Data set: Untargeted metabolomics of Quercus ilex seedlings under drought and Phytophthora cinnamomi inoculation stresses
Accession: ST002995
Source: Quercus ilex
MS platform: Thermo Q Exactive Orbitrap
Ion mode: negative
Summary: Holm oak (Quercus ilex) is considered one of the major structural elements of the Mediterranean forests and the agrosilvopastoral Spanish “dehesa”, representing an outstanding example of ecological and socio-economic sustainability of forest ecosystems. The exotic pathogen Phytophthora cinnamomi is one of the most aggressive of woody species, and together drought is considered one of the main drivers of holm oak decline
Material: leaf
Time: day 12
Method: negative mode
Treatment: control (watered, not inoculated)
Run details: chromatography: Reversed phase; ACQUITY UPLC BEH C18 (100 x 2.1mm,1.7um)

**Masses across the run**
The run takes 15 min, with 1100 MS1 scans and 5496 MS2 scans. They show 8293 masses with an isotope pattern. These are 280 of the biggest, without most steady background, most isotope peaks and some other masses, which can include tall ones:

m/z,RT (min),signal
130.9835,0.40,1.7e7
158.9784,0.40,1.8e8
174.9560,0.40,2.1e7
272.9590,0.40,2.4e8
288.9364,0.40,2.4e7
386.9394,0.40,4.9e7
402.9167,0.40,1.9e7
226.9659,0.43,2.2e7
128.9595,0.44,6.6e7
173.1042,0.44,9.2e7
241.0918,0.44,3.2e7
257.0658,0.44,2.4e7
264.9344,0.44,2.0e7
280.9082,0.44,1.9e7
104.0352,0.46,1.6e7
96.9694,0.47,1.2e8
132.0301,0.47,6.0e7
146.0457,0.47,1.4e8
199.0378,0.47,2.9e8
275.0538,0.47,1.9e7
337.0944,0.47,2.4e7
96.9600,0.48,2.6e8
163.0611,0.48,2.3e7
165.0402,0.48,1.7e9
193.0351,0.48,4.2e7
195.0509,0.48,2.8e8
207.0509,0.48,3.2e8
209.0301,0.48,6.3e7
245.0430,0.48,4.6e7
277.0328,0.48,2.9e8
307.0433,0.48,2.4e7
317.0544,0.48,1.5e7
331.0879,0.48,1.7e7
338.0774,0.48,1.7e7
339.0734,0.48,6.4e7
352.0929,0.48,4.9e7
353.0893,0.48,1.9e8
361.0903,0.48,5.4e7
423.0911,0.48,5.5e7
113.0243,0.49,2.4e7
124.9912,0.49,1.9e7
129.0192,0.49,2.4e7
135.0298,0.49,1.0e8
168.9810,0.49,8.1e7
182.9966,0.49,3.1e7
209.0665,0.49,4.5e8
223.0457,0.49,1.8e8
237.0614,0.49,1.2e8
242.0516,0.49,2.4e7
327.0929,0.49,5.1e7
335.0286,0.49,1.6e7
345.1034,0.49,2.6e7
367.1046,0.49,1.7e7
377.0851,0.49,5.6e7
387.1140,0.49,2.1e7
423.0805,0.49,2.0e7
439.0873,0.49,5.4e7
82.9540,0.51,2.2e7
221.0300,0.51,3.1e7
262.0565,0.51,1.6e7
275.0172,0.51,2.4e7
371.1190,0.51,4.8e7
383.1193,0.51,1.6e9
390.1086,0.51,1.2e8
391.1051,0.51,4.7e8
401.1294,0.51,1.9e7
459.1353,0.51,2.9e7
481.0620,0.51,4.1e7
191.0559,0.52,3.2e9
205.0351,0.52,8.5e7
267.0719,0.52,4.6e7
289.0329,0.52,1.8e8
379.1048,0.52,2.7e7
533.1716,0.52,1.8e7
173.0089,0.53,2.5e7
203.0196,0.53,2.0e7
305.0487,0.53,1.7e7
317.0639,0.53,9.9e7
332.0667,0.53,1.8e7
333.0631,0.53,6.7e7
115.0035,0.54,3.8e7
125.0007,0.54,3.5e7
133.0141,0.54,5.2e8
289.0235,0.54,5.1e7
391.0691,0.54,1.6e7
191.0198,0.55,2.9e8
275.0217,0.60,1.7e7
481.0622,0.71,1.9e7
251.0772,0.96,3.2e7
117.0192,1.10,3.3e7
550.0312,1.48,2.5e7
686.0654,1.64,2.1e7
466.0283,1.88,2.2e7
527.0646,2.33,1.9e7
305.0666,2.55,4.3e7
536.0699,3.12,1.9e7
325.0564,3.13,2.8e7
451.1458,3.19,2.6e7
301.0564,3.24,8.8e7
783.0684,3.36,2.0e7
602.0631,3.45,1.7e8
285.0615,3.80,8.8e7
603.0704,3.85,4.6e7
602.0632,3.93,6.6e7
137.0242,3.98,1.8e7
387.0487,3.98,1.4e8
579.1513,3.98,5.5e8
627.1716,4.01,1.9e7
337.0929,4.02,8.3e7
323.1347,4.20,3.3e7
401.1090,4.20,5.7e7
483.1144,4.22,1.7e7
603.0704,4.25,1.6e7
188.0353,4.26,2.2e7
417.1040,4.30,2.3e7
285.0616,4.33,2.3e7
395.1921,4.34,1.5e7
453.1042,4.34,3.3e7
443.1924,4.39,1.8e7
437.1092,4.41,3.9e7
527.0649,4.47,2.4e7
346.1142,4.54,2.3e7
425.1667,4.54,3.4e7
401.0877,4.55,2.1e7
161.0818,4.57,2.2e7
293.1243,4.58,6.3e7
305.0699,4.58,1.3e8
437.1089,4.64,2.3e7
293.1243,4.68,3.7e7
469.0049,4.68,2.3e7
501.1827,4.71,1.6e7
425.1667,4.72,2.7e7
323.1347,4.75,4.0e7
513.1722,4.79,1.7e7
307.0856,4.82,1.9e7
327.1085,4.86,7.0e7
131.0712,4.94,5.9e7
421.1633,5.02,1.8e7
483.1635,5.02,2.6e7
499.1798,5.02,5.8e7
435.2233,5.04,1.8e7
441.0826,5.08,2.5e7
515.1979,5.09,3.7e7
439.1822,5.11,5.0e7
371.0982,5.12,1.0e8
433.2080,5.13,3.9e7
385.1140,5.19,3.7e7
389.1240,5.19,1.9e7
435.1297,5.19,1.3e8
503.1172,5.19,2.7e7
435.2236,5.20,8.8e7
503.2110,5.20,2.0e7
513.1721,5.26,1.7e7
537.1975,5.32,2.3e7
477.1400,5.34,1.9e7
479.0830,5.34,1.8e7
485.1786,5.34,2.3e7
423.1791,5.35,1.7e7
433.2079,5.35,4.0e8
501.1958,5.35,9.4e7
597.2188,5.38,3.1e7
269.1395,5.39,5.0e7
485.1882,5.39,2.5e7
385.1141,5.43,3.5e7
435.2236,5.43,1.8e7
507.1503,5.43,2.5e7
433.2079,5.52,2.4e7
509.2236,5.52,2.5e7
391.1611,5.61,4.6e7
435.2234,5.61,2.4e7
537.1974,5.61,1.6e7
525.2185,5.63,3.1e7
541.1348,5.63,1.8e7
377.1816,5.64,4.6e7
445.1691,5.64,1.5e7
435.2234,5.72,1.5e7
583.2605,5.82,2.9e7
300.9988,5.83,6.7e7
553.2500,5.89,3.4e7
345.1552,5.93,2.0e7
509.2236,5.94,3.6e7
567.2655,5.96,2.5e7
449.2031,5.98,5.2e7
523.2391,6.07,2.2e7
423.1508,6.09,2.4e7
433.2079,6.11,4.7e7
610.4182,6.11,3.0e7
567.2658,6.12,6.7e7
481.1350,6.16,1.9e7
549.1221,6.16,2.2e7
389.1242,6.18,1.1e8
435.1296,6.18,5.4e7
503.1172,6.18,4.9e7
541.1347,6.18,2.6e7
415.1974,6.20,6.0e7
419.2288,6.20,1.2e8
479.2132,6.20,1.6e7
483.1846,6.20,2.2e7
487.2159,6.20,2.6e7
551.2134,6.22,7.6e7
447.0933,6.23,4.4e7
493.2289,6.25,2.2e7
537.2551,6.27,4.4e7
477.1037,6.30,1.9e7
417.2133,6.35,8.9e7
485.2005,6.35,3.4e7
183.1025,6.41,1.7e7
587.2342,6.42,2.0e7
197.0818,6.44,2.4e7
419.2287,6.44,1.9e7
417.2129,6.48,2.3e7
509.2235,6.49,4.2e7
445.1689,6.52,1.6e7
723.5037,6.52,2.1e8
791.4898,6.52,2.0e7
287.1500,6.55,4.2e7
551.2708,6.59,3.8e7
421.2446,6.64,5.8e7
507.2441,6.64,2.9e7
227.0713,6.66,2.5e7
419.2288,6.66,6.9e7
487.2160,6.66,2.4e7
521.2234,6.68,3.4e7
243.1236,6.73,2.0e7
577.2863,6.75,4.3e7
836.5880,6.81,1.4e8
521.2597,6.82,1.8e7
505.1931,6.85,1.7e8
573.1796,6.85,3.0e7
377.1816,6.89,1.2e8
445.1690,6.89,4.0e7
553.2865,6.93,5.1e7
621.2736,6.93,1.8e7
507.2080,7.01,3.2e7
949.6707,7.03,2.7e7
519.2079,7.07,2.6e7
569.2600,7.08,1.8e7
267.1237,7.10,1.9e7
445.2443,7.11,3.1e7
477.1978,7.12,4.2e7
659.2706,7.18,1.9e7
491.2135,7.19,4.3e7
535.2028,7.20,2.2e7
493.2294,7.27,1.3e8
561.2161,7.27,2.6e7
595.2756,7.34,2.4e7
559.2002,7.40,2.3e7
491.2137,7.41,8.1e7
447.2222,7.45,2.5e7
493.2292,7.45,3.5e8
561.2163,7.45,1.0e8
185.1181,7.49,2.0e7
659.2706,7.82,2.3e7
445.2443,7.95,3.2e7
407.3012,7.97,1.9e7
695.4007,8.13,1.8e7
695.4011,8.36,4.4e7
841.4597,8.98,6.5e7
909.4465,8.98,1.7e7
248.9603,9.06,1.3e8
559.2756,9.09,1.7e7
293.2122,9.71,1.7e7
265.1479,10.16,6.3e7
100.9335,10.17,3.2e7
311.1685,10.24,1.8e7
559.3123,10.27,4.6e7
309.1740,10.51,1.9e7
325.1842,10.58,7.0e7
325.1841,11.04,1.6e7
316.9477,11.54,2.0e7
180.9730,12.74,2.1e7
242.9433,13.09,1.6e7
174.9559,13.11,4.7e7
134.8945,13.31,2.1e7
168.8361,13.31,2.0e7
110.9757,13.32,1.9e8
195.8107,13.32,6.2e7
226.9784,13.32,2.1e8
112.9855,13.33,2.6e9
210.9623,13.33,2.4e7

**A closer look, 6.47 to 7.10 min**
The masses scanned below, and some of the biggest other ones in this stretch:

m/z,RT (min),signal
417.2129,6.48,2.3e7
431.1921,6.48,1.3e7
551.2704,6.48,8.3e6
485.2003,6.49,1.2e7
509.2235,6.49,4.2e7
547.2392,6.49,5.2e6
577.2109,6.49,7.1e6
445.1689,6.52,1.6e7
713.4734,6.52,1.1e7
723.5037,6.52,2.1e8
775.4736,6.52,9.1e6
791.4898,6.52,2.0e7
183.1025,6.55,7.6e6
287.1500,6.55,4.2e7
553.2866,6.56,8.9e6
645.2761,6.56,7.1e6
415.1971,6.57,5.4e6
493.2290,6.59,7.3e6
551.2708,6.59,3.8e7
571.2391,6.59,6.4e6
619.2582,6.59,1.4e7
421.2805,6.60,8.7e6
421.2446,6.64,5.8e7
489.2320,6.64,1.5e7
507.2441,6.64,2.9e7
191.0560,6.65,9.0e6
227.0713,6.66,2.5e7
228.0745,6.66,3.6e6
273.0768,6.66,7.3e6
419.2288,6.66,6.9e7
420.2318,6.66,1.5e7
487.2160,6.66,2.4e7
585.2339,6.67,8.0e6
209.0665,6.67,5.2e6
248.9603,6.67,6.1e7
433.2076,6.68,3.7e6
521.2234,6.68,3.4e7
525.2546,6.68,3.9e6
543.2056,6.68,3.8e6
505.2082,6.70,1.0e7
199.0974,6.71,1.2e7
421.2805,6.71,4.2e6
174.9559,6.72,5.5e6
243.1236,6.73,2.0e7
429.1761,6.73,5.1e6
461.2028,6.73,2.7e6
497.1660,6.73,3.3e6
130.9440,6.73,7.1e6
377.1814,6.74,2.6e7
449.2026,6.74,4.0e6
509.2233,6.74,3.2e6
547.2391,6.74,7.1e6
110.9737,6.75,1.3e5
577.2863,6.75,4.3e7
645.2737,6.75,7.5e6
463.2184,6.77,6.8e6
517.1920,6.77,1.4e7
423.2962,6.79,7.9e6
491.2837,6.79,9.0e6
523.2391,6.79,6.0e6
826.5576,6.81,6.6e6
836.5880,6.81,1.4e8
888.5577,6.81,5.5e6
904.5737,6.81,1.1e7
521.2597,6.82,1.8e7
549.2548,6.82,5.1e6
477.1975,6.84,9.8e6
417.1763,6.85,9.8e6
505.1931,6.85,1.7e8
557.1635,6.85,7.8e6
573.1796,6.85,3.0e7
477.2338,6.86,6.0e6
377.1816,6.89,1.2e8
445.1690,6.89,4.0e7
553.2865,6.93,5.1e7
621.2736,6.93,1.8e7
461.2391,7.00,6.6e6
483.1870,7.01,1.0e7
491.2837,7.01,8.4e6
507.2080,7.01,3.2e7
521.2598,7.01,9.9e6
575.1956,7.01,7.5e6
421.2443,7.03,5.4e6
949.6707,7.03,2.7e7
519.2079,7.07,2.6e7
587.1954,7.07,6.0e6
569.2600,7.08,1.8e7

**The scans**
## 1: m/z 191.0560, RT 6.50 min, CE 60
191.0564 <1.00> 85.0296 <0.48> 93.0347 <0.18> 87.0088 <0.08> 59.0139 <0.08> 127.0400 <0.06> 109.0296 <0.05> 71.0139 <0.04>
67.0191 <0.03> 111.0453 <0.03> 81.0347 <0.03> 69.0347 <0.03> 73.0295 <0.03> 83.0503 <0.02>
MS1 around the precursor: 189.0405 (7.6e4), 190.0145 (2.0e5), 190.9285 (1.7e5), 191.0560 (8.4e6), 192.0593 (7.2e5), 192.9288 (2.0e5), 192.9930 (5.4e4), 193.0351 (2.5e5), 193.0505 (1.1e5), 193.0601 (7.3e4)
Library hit: Quinic acid; C7H12O6; [M-H]-; O=C(O)C1(O)CC(O)C(O)C(O)C1.
Peak formulas, by exact mass: 59.0139 = C2H3O2- acetate or sugar cross-ring ion; 67.0191 = C4H3O-; 69.0347 = C4H5O-; 71.0139 = C3H3O2-; 73.0295 = C3H5O2-; 81.0347 = C5H5O-; 83.0503 = C5H7O-; 85.0296 = C4H5O2-; 87.0088 = C3H3O3-; 93.0347 = C6H5O-; 109.0296 = C6H5O2-; 111.0453 = C6H7O2- loss of CH4O4; 127.0400 = C6H7O3- loss of CH2O2 + H2O; 191.0564 = C7H11O6- (precursor)

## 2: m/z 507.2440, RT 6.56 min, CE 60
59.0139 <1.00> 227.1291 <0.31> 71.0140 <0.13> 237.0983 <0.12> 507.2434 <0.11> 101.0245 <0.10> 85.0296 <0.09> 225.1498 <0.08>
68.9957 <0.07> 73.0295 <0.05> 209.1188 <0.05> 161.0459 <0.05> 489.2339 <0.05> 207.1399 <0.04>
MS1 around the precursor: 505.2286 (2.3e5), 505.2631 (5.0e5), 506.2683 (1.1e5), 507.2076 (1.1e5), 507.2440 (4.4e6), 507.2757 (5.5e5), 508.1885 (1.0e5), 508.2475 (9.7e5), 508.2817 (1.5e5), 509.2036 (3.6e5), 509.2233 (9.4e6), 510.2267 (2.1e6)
Ion formula C23H39O12-; adduct and structure open. (p = 0.98).
Peak formulas, by exact mass: 59.0139 = C2H3O2-; 71.0140 = C3H3O2-; 73.0295 = C3H5O2-; 85.0296 = C4H5O2-; 101.0245 = C4H5O3-; 161.0459 = C6H9O5-; 207.1399 = C13H19O2-; 209.1188 = C12H17O3-; 225.1498 = C13H21O3-; 227.1291 = C12H19O4-; 237.0983 = C9H17O7-; 489.2339 = C23H37O11- loss of H2O; 507.2434 = C23H39O12- (precursor)

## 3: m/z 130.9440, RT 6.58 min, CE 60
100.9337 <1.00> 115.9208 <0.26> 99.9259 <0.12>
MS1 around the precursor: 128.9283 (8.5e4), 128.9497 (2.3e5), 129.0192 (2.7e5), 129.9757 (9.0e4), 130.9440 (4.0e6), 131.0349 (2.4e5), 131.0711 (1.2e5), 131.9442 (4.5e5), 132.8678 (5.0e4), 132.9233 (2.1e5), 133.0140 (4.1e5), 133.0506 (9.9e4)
Reads as inorganic or metal-containing ion. (p = 0.80)

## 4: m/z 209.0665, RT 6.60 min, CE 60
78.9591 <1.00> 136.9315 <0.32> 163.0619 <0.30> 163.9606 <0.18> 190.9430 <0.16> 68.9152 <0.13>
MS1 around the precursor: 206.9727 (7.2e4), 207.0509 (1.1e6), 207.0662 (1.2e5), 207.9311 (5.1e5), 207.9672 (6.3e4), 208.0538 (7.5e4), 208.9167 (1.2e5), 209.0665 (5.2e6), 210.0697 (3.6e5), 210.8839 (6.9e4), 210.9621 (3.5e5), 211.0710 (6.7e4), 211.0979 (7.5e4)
Ion formula C7H13O7-; adduct and structure open. This scan alone may not settle the call. Much of the strong signal is not assigned to this ion.

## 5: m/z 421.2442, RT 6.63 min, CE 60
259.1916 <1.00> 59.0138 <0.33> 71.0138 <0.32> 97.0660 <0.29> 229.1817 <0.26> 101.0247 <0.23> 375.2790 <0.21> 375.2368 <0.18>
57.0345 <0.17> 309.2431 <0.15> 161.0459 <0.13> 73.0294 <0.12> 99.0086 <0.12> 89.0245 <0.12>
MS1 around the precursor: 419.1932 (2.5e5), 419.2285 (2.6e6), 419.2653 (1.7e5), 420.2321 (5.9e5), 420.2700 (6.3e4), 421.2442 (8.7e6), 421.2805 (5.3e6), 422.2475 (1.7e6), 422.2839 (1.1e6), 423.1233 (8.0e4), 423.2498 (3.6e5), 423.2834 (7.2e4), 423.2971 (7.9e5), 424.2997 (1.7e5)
Tentative composition C20H37O9-. (p = 0.80).
Peak formulas, by exact mass: 57.0345 = C3H5O-; 59.0138 = C2H3O2-; 71.0138 = C3H3O2-; 73.0294 = C3H5O2-; 89.0245 = C3H5O3-; 97.0660 = C6H9O-; 99.0086 = C4H3O3-; 101.0247 = C4H5O3-; 161.0459 = C6H9O5-; 229.1817 = C13H25O3-; 259.1916 = C14H27O4-; 309.2431 = C19H33O3-

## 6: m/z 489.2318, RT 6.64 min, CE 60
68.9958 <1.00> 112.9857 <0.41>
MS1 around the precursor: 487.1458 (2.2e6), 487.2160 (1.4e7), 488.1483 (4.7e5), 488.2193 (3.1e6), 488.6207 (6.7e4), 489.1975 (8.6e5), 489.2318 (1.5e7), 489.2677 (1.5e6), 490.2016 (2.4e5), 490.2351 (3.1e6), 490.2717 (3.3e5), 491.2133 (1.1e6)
Tentative composition C21H38NaO11-. This ion alone may not settle the call. (p = 0.78).
Peak formulas, by exact mass: 68.9958 = CH2NaO2-; 112.9857 = C2H2NaO4-

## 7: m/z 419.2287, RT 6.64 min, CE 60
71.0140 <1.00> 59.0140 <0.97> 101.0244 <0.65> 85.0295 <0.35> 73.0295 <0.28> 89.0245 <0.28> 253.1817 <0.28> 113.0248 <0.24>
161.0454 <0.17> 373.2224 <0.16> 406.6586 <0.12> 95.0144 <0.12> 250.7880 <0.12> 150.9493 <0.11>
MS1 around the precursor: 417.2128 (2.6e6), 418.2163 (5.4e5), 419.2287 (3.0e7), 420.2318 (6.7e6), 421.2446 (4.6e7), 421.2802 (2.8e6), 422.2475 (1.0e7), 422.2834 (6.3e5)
Ion formula C20H35O9-; adduct and structure open. (p = 1.00).
Peak formulas, by exact mass: 59.0140 = C2H3O2-; 71.0140 = C3H3O2-; 73.0295 = C3H5O2-; 85.0295 = C4H5O2-; 89.0245 = C3H5O3-; 95.0144 = C5H3O2-; 101.0244 = C4H5O3-; 113.0248 = C5H5O3-; 161.0454 = C6H9O5-; 253.1817 = C15H25O3-; 373.2224 = C19H33O7- loss of CH2O2

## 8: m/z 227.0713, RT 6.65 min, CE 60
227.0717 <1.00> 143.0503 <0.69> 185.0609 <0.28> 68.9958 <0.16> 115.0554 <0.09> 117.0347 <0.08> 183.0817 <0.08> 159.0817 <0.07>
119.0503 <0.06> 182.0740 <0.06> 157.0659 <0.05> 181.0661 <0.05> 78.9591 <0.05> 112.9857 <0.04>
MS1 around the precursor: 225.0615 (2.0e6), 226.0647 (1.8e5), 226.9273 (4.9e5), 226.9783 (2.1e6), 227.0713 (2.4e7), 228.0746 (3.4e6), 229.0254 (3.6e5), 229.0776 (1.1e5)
Ion formula C14H11O3-; adduct and structure open. (p = 1.00).
Peak formulas, by exact mass: 115.0554 = C9H7-; 117.0347 = C8H5O-; 119.0503 = C8H7O-; 143.0503 = C10H7O- loss of C4H4O2; 157.0659 = C11H9O- loss of C3H2O2; 181.0661 = C13H9O- loss of CH2O2; 183.0817 = C13H11O- loss of CO2; 185.0609 = C12H9O2- loss of C2H2O; 227.0717 = C14H11O3- (precursor)

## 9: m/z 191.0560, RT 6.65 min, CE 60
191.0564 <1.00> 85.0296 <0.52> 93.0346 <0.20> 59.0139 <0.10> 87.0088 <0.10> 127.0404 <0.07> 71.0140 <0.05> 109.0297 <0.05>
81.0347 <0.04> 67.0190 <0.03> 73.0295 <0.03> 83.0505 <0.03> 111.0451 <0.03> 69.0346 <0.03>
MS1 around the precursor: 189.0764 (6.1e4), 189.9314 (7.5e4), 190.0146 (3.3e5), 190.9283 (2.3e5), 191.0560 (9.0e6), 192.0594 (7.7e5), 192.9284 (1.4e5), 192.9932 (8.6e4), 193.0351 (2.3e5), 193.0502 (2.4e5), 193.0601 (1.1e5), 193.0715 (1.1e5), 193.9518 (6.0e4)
C7H12O6, seen as [M-H]-. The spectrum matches Quinic acid, O=C(O)C1(O)CC(O)C(O)C(O)C1 (MSI level 2).
Peak formulas, by exact mass: 59.0139 = C2H3O2- acetate or sugar cross-ring ion; 67.0190 = C4H3O-; 69.0346 = C4H5O-; 71.0140 = C3H3O2-; 73.0295 = C3H5O2-; 81.0347 = C5H5O-; 83.0505 = C5H7O-; 85.0296 = C4H5O2-; 87.0088 = C3H3O3-; 93.0346 = C6H5O-; 109.0297 = C6H5O2-; 111.0451 = C6H7O2- loss of CH4O4; 127.0404 = C6H7O3- loss of CH2O2 + H2O; 191.0564 = C7H11O6- (precursor)

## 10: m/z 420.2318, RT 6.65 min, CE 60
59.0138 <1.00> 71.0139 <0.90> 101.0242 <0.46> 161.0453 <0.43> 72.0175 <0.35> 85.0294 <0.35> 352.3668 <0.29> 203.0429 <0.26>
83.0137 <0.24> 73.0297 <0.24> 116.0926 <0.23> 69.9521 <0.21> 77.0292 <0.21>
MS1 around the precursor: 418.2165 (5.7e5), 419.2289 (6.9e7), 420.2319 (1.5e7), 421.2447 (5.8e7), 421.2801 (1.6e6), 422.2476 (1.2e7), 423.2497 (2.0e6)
Tentative composition C20H35O9-. What was isolated is the M+1 isotope of that ion. (p = 0.77)

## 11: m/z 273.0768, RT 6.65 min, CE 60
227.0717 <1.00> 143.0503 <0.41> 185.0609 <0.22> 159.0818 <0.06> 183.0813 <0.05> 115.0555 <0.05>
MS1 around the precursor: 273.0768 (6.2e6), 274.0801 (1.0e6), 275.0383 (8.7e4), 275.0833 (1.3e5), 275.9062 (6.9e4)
Ion formula C15H13O5-; adduct and structure open. (p = 1.00). Likely class: Stilbenes.
Peak formulas, by exact mass: 115.0555 = C9H7-; 143.0503 = C10H7O-; 159.0818 = C11H11O-; 183.0813 = C13H11O- loss of C2H2O4; 185.0609 = C12H9O2- loss of C3H4O3; 227.0717 = C14H11O3- loss of CH2O2

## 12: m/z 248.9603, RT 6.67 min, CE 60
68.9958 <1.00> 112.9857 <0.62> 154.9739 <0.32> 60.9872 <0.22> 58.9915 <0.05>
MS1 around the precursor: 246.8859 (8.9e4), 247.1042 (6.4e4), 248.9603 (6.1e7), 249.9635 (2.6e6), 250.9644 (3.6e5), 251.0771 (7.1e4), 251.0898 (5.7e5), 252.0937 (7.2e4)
Reads as inorganic or metal-containing ion. (p = 0.80)

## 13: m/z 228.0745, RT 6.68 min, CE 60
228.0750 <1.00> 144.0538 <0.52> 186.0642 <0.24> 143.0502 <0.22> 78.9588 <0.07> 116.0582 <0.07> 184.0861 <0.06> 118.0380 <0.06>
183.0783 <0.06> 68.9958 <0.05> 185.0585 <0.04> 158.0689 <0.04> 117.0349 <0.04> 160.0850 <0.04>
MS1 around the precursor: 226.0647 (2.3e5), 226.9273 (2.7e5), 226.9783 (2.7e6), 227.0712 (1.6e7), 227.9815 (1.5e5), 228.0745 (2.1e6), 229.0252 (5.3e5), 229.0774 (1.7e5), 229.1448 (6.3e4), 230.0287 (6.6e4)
Ion formula C14H11O3-; adduct and structure open. What was isolated is the M+1 isotope of that ion.

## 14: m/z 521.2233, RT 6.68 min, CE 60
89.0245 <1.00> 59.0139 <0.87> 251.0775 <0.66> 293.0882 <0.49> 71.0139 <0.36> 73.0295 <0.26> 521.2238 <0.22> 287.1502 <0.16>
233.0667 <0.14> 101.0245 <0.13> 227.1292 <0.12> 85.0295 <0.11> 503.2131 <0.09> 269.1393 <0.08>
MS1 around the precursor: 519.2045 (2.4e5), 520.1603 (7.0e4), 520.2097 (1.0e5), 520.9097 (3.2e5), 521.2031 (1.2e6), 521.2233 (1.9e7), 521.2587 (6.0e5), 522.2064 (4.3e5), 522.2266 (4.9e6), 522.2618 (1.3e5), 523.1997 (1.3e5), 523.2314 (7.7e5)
Ion formula C23H37O13-; adduct and structure open. (p = 0.93).
Peak formulas, by exact mass: 59.0139 = C2H3O2-; 71.0139 = C3H3O2-; 73.0295 = C3H5O2-; 85.0295 = C4H5O2-; 89.0245 = C3H5O3-; 101.0245 = C4H5O3-; 227.1292 = C12H19O4-; 233.0667 = C9H13O7-; 251.0775 = C9H15O8-; 269.1393 = C14H21O5-; 287.1502 = C14H23O6-; 293.0882 = C11H17O9-; 503.2131 = C23H35O12- loss of H2O; 521.2238 = C23H37O13- (precursor)

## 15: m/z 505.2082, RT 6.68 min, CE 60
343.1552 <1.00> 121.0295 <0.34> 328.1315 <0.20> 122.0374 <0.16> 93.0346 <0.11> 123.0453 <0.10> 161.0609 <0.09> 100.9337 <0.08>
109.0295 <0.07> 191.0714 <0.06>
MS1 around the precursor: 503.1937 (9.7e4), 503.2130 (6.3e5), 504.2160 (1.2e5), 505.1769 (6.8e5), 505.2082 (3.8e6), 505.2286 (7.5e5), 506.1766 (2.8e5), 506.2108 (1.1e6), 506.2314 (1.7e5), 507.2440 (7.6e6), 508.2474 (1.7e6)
C26H33O10-; most likely C26H34O10 as [M-H]-. No structure assigned. (p = 0.96). Likely class: Lignan glycosides.
Structure candidates for C26H34O10 [M-H]-, most likely first: 13% COc1cc(CC2COCC2Cc2ccc(OC3OC(CO)C(O)C(O)C3O)c(OC)c2)ccc1O (in silico); 87% none of these
Peak formulas, by exact mass: 93.0346 = C6H5O-; 109.0295 = C6H5O2-; 121.0295 = C7H5O2-; 122.0374 = C7H6O2-•; 123.0453 = C7H7O2-; 161.0609 = C10H9O2-; 191.0714 = C11H11O3-; 328.1315 = C19H20O5-•; 343.1552 = C20H23O5-

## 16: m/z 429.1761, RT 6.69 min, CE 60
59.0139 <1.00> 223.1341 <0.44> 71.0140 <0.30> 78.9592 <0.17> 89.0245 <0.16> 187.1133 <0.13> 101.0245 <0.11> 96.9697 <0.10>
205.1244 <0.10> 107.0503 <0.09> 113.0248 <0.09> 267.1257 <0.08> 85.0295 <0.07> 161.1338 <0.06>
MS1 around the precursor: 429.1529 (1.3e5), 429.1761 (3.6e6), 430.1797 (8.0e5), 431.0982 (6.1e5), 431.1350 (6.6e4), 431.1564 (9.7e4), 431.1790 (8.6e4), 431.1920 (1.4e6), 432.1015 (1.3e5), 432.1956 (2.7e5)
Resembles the [M-H]- spectrum of 12:4+3O fatty acyl hexoside (O=C(O)CC1CCC(=O)C1CC=CCCOC1OC(CO)C(O)C(O)C1O, m/z 387.1661); the precursor differs by +C2H2O. Ion C20H29O10-, neutral C20H30O10. The link is tentative.
Peak formulas, by exact mass: 59.0139 = C2H3O2-; 71.0140 = C3H3O2-; 85.0295 = C4H5O2-; 89.0245 = C3H5O3-; 101.0245 = C4H5O3-; 113.0248 = C5H5O3-; 205.1244 = C13H17O2-

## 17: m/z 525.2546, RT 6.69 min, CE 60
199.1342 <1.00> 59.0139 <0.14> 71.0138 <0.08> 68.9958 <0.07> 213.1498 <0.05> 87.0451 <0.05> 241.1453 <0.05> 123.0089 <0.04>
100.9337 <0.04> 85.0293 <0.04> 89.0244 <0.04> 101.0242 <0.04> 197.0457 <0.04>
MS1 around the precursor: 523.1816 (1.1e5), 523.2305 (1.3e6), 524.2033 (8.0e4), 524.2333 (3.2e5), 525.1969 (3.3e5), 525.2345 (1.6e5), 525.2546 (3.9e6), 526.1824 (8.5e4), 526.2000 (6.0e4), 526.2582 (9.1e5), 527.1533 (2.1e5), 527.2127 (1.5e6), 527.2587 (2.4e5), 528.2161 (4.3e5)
Small ions: 71.0138 C3H3O2-, 59.0139 C2H3O2-. No confident formula. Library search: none.

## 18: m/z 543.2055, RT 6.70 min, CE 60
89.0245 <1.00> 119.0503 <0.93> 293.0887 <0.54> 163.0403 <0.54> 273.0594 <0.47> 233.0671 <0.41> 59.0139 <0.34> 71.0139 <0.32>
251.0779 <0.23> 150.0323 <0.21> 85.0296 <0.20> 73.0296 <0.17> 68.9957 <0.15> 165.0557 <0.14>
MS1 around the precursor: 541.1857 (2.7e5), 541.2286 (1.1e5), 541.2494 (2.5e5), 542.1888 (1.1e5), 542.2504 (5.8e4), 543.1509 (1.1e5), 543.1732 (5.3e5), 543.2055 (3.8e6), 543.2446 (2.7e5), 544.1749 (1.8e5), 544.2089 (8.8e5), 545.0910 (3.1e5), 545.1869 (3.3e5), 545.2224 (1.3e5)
C23H36NaO13-; most likely C23H38O13 as [M+Na-2H]-. No structure assigned. This ion alone may not settle the call. (p = 0.79).
Peak formulas, by exact mass: 59.0139 = C2H3O2-; 68.9957 = CH2NaO2-; 71.0139 = C3H3O2-; 73.0296 = C3H5O2-; 85.0296 = C4H5O2-; 89.0245 = C3H5O3-; 119.0503 = C8H7O-; 150.0323 = C8H6O3-•; 163.0403 = C9H7O3-; 165.0557 = C9H9O3-; 233.0671 = C9H13O7-; 251.0779 = C9H15O8-; 273.0594 = C9H14NaO8-; 293.0887 = C11H17O9-

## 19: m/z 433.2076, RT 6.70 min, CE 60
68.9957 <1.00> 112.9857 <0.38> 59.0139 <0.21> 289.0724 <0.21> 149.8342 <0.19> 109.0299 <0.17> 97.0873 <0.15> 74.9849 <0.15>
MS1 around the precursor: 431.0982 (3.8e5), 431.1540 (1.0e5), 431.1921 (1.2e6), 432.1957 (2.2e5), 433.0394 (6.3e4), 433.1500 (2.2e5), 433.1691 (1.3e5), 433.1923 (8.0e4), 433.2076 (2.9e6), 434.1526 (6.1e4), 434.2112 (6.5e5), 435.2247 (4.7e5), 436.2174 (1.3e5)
Tentative composition C20H33O10-. This ion alone may not settle the call. Much of the strong signal is not assigned to this ion.

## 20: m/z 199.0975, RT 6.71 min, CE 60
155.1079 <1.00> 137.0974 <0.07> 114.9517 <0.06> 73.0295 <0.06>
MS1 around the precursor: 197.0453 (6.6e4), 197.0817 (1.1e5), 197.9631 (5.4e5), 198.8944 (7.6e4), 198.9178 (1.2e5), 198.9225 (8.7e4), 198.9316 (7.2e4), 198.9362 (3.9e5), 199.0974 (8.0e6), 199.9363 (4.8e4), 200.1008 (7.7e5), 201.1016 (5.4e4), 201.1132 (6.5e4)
C10H15O4-; most likely C10H16O4 as [M-H]-. No structure assigned. (p = 0.99).
Structure candidates for C10H16O4 [M-H]-, most likely first: 19% 2,7-dimethyloct-4-enedioic acid, CC(CC=CCC(C)C(=O)O)C(=O)O; 6% 2,6R-Dimethyl-2E-octen-1,8-dioic acid, CC(=CCCC(C)CC(=O)O)C(=O)O; 3% 2,4,6-trimethylhept-2-enedioic acid, CC(=CC(C)CC(C)C(=O)O)C(=O)O; 72% none of these
Peak formulas, by exact mass: 73.0295 = C3H5O2-; 137.0974 = C9H13O- loss of CH2O3; 155.1079 = C9H15O2- loss of CO2

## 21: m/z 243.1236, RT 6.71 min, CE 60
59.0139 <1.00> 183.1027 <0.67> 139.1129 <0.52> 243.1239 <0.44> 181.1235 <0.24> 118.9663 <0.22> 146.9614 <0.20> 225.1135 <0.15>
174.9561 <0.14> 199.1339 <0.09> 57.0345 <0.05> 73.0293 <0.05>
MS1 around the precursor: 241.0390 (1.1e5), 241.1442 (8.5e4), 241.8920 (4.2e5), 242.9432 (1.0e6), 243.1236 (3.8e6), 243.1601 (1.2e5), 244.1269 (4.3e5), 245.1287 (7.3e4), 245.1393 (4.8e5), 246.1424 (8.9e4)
Ion formula C12H19O5-; adduct and structure open. (p = 1.00).
Peak formulas, by exact mass: 57.0345 = C3H5O-; 59.0139 = C2H3O2-; 73.0293 = C3H5O2-; 139.1129 = C9H15O-; 181.1235 = C11H17O2- loss of CH2O3; 183.1027 = C10H15O3- loss of C2H4O2; 199.1339 = C11H19O3- loss of CO2; 225.1135 = C12H17O4- loss of H2O; 243.1239 = C12H19O5- (precursor)

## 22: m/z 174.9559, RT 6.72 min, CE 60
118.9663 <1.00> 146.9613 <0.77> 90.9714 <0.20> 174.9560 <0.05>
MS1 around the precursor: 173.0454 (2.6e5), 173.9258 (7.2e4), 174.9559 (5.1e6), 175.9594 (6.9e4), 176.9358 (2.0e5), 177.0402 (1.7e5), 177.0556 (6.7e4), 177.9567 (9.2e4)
Reads as calcium adduct ion (CaC3H3O6-). (p = 0.89)

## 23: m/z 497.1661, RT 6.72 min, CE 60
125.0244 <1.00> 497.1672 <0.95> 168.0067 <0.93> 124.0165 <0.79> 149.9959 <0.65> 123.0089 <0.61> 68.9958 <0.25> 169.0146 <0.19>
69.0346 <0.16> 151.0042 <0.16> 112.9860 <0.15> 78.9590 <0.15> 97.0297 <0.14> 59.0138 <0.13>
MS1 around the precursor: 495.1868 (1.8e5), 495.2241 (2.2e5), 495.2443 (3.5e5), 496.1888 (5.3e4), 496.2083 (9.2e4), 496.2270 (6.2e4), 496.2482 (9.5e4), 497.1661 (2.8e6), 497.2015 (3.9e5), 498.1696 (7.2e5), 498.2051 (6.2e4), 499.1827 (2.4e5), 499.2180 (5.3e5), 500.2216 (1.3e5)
[M-H]- of C23H30O12; probably cypellocarpin A, CC(C)(O)C1CC=C(C(=O)OCC2OC(Oc3cc(C(=O)O)cc(O)c3O)C(O)C(O)C2O)CC1 or a near isomer. (p = 0.79).
Peak formulas, by exact mass: 59.0138 = C2H3O2-; 69.0346 = C4H5O-; 97.0297 = C5H5O2-; 124.0165 = C6H4O3-•; 125.0244 = C6H5O3-; 168.0067 = C7H4O5-•; 169.0146 = C7H5O5-; 497.1672 = C23H29O12- (precursor)

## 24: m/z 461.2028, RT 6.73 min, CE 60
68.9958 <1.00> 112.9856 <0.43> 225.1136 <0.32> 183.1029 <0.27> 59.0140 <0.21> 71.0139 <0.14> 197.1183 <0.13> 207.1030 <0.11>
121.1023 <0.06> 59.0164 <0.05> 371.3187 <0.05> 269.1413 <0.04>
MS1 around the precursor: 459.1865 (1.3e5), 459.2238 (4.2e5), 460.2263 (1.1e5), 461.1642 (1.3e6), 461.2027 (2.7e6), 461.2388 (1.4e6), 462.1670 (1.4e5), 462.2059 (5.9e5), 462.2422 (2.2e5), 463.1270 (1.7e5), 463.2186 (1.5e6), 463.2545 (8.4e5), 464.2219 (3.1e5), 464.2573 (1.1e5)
Ion formula C21H33O11-; adduct and structure open. Much of the strong signal is not assigned to this ion. The spectrum may be mixed.

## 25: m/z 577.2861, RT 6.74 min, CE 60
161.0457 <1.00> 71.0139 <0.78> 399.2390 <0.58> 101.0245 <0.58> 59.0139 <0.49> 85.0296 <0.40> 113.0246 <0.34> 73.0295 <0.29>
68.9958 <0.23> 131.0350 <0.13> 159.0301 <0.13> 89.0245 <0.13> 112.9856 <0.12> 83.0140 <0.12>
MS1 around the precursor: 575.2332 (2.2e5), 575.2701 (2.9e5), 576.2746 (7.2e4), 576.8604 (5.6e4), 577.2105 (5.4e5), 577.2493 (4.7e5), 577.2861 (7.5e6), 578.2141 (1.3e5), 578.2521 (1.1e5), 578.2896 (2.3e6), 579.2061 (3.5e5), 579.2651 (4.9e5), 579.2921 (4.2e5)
Ion formula C27H45O13-; adduct and structure open. (p = 1.00).
Peak formulas, by exact mass: 59.0139 = C2H3O2-; 71.0139 = C3H3O2-; 73.0295 = C3H5O2-; 83.0140 = C4H3O2-; 85.0296 = C4H5O2-; 89.0245 = C3H5O3-; 101.0245 = C4H5O3-; 113.0246 = C5H5O3-; 131.0350 = C5H7O4-; 159.0301 = C6H7O5-; 161.0457 = C6H9O5-; 399.2390 = C21H35O7-

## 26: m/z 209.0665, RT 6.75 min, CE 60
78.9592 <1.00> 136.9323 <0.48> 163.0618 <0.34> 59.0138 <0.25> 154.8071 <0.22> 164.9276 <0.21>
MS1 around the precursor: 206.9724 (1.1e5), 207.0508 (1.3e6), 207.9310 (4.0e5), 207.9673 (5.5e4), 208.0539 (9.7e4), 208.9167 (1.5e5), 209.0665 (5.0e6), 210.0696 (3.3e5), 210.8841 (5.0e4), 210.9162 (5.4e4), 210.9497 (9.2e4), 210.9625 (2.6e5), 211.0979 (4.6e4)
Ion formula C7H13O7-; adduct and structure open. Much of the strong signal is not assigned to this ion.

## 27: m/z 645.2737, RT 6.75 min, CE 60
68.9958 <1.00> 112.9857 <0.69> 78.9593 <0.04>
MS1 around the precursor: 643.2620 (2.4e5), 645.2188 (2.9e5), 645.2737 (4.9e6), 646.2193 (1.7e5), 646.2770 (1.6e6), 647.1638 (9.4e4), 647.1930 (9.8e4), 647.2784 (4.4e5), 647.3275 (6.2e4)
Ion formula C28H46NaO15-; adduct and structure open. This ion alone may not settle the call. (p = 0.97).
Peak formulas, by exact mass: 68.9958 = CH2NaO2-; 112.9857 = C2H2NaO4-

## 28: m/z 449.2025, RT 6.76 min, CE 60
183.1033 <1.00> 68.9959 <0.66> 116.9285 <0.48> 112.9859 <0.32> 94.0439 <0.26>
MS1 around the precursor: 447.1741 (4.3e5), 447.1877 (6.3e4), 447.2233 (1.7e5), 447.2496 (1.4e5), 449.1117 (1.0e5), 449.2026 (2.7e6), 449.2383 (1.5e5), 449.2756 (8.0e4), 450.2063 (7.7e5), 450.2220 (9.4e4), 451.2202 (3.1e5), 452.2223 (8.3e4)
Tentative composition C20H33O11-. Much of the strong signal is not assigned to this ion.

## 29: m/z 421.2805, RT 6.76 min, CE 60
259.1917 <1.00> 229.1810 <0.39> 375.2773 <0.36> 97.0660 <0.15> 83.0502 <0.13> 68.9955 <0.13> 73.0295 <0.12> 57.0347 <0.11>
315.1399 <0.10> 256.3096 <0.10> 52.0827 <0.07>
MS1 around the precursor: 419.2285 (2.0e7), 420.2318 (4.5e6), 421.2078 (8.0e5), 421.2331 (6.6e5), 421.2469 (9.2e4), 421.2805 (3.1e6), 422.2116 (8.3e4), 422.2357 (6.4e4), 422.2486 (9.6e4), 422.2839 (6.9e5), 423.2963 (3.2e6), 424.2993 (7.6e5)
Ion formula C21H41O8-; adduct and structure open. (p = 0.99). Likely class: Prenol lipids.
Peak formulas, by exact mass: 57.0347 = C3H5O-; 73.0295 = C3H5O2-; 83.0502 = C5H7O-; 97.0660 = C6H9O-; 229.1810 = C13H25O3-; 259.1917 = C14H27O4-

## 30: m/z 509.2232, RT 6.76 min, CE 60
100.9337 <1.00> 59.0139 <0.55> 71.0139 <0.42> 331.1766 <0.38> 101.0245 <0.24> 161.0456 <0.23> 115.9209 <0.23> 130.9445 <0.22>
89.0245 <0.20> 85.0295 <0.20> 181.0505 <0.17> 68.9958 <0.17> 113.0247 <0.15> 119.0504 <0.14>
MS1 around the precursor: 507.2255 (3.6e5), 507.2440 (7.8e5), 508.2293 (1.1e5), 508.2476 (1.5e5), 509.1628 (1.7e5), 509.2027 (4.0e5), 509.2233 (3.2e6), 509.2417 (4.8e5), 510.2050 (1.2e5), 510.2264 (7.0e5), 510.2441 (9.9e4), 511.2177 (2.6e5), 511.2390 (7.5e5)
Ion formula C22H37O13-; adduct and structure open. (p = 1.00).
Peak formulas, by exact mass: 59.0139 = C2H3O2-; 71.0139 = C3H3O2-; 85.0295 = C4H5O2-; 89.0245 = C3H5O3-; 101.0245 = C4H5O3-; 113.0247 = C5H5O3-; 119.0504 = C8H7O-; 161.0456 = C6H9O5-; 181.0505 = C9H9O4-; 331.1766 = C16H27O7-

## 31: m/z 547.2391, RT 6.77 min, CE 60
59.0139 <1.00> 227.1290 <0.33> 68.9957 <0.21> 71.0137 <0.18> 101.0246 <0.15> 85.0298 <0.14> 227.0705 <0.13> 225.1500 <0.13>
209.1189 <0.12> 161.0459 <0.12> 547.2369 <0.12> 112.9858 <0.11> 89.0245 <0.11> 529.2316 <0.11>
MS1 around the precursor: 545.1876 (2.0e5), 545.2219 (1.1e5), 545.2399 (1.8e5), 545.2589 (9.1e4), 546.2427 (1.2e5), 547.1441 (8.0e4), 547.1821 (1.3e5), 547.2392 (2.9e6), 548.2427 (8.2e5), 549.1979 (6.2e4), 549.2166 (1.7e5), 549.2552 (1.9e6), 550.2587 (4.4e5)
Ion formula C25H39O13-; adduct and structure open. (p = 0.99).
Peak formulas, by exact mass: 59.0139 = C2H3O2-; 71.0137 = C3H3O2-; 85.0298 = C4H5O2-; 89.0245 = C3H5O3-; 101.0246 = C4H5O3-; 161.0459 = C6H9O5-; 209.1189 = C12H17O3-; 225.1500 = C13H21O3-; 227.1290 = C12H19O4-; 547.2369 = C25H39O13- (precursor)

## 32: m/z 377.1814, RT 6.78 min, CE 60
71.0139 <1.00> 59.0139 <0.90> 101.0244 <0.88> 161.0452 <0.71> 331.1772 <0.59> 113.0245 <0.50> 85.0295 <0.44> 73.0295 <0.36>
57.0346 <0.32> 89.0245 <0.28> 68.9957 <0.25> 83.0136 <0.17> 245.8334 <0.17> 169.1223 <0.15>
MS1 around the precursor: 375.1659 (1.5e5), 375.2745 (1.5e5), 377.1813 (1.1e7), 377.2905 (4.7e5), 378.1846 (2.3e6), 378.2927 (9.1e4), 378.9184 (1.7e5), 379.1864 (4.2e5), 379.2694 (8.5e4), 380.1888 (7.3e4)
Ion formula C17H29O9-; adduct and structure open. (p = 1.00). Likely class: Prenol lipids.
Peak formulas, by exact mass: 57.0346 = C3H5O-; 59.0139 = C2H3O2-; 71.0139 = C3H3O2-; 73.0295 = C3H5O2-; 83.0136 = C4H3O2-; 85.0295 = C4H5O2-; 89.0245 = C3H5O3-; 101.0244 = C4H5O3-; 113.0245 = C5H5O3-; 161.0452 = C6H9O5-; 331.1772 = C16H27O7- loss of CH2O2

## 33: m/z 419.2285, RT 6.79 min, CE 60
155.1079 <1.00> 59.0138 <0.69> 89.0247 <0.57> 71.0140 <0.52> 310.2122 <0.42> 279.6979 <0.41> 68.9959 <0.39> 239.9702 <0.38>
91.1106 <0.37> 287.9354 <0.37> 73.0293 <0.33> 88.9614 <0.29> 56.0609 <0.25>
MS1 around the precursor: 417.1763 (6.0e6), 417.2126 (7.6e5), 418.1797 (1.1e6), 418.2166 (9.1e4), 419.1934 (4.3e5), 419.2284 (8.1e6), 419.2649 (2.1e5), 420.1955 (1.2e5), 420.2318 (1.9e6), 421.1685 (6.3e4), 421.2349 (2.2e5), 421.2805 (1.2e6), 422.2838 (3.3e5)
Tentative composition C20H35O9-. This scan alone may not settle the call. (p = 0.81).
Peak formulas, by exact mass: 59.0138 = C2H3O2-; 71.0140 = C3H3O2-; 73.0293 = C3H5O2-; 89.0247 = C3H5O3-; 155.1079 = C9H15O2-

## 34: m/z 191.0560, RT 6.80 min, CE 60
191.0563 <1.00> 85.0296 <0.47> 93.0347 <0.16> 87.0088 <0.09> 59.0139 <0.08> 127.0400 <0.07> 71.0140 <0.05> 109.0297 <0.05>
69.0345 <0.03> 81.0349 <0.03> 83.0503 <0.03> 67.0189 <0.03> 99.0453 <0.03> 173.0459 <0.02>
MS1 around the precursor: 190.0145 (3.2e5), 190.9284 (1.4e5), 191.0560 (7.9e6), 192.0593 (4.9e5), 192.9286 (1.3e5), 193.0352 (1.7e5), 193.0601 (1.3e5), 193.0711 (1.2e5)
Level 2: Quinic acid | C7H12O6 | [M-H]- | O=C(O)C1(O)CC(O)C(O)C(O)C1.
Peak formulas, by exact mass: 59.0139 = C2H3O2- acetate or sugar cross-ring ion; 67.0189 = C4H3O-; 69.0345 = C4H5O-; 71.0140 = C3H3O2-; 81.0349 = C5H5O-; 83.0503 = C5H7O-; 85.0296 = C4H5O2-; 87.0088 = C3H3O3-; 93.0347 = C6H5O-; 99.0453 = C5H7O2- loss of C2H4O4; 109.0297 = C6H5O2-; 127.0400 = C6H7O3- loss of CH2O2 + H2O; 173.0459 = C7H9O5- loss of H2O; 191.0563 = C7H11O6- (precursor)

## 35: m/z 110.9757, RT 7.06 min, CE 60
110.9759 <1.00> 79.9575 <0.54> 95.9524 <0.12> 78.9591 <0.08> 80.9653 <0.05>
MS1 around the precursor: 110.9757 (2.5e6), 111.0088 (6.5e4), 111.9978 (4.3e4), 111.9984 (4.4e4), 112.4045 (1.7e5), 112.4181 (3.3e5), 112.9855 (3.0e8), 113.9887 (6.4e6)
[M-H]- of CH4O4S, probably Methyl bisulfate, COS(=O)(=O)O. (p = 0.81). Likely class: Organic sulfuric acids and derivatives.
Structure candidates for CH4O4S [M-H]-, most likely first: 81% Methyl bisulfate, COS(=O)(=O)O; 19% none of these
Peak formulas, by exact mass: 80.9653 = HO3S- loss of CH2O; 110.9759 = CH3O4S- (precursor)

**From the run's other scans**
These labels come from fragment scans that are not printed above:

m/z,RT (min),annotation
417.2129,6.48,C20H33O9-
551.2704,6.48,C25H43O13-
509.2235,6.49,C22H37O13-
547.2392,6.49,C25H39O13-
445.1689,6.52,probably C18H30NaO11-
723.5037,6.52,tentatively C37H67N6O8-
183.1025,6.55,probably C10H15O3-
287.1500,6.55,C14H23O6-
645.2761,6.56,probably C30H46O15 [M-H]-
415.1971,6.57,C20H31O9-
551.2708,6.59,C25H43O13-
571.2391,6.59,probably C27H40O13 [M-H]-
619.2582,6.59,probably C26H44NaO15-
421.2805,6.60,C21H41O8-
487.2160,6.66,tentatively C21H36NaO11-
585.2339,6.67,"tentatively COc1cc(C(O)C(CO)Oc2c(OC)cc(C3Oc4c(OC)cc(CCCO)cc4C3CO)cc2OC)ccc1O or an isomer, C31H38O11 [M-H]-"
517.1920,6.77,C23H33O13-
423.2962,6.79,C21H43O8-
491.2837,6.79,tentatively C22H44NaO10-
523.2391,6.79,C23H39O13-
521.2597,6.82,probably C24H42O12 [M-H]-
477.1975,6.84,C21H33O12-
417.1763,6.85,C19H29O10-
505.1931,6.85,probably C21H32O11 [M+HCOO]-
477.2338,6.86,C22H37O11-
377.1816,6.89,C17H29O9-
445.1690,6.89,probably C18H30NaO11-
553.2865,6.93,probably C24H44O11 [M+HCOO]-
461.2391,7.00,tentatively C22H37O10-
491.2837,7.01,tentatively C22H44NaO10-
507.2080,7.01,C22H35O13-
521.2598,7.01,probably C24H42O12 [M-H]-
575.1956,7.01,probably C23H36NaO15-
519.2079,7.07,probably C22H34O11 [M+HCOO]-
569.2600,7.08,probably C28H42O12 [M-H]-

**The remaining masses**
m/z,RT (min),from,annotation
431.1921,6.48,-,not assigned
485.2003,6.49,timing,probably [M+Na-2H]- of the molecule that gives 509.2235 (C21H36O11)
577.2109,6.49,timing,probably [M+HCOO+HCOONa]- of the molecule that gives 509.2235 (C21H36O11)
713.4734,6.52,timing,probably [M+Cl]- of the molecule that gives 723.5037 (tentatively C36H66N6O6)
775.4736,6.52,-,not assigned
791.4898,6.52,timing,probably [M+HCOO+HCOONa]- of the molecule that gives 723.5037 (tentatively C36H66N6O6)
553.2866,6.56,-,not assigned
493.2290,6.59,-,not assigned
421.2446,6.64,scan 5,tentatively C20H37O9-
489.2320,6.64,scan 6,tentatively C21H38NaO11-
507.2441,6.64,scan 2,C23H39O12-
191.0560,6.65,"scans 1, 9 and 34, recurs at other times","putatively Quinic acid, C7H12O6 [M-H]- (perhaps background, or a peak's tail)"
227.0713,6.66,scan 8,C14H11O3-
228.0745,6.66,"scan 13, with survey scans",probably an isotope peak of 227.0713
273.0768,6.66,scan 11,C15H13O5-
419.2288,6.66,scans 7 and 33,C20H35O9-
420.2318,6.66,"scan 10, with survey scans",probably an isotope peak of 419.2288
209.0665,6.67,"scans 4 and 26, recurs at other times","probably C7H13O7- (the spectrum may be mixed) (perhaps background, or a peak's tail)"
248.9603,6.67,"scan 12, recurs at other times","probably an inorganic or metal-containing ion (perhaps background, or a peak's tail)"
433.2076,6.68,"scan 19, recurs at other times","tentatively C20H33O10- (the spectrum may be mixed) (perhaps background, or a peak's tail)"
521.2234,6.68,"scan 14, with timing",probably [M-H]- of the molecule that gives 543.2056 (C23H38O13)
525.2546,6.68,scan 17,not assigned
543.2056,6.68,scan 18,probably C23H38O13 [M+Na-2H]-
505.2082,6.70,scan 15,probably C26H34O10 [M-H]-
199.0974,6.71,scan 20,probably C10H16O4 [M-H]-
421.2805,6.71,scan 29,C21H41O8-
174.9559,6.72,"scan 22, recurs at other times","probably a calcium adduct ion (perhaps background, or a peak's tail)"
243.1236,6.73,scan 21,C12H19O5-
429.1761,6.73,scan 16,probably C20H30O10 [M-H]-
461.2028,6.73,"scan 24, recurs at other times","probably C21H33O11- (the spectrum may be mixed) (perhaps background, or a peak's tail)"
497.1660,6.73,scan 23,"likely cypellocarpin A or an isomer, C23H30O12 [M-H]-"
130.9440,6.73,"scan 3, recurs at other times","probably an inorganic or metal-containing ion (perhaps background, or a peak's tail)"
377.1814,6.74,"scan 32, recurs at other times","C17H29O9- (perhaps background, or a peak's tail)"
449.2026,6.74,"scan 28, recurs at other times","tentatively C20H33O11- (the spectrum may be mixed) (perhaps background, or a peak's tail)"
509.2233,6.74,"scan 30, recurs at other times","C22H37O13- (perhaps background, or a peak's tail)"
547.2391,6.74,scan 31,C25H39O13-
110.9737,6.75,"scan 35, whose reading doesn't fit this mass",not assigned
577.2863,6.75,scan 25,C27H45O13-
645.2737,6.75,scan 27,probably C28H46NaO15-
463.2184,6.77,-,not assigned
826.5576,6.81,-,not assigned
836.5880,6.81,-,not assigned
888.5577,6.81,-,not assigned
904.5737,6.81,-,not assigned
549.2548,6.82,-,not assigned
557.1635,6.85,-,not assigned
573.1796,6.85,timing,probably [M+HCOO+HCOONa]- of the molecule that gives 505.1931 (C21H32O11)
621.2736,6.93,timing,probably [M+HCOO+HCOONa]- of the molecule that gives 553.2865 (C24H44O11)
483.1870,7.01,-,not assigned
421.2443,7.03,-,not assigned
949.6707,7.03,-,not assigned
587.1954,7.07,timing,probably [M+HCOO+HCOONa]- of the molecule that gives 519.2079 (C22H34O11)

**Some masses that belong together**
- At 6.49 min, 3 masses probably come from one molecule, C21H36O11: 509.2235 [M+HCOO]-, 485.2003 [M+Na-2H]- and 577.2109 [M+HCOO+HCOONa]-.
- At 6.52 min, 3 masses probably come from one molecule, C36H66N6O6: 723.5037 [M+HCOO]-, 713.4734 [M+Cl]- and 791.4898 [M+HCOO+HCOONa]-.
- At 6.68 min, 2 masses probably come from one molecule, C23H38O13: 543.2056 [M+Na-2H]- and 521.2234 [M-H]-.
- At 6.85 min, 2 masses probably come from one molecule, C21H32O11: 505.1931 [M+HCOO]- and 573.1796 [M+HCOO+HCOONa]-.
- At 6.93 min, 2 masses probably come from one molecule, C24H44O11: 553.2865 [M+HCOO]- and 621.2736 [M+HCOO+HCOONa]-.
- At 7.07 min, 2 masses probably come from one molecule, C22H34O11: 519.2079 [M+HCOO]- and 587.1954 [M+HCOO+HCOONa]-.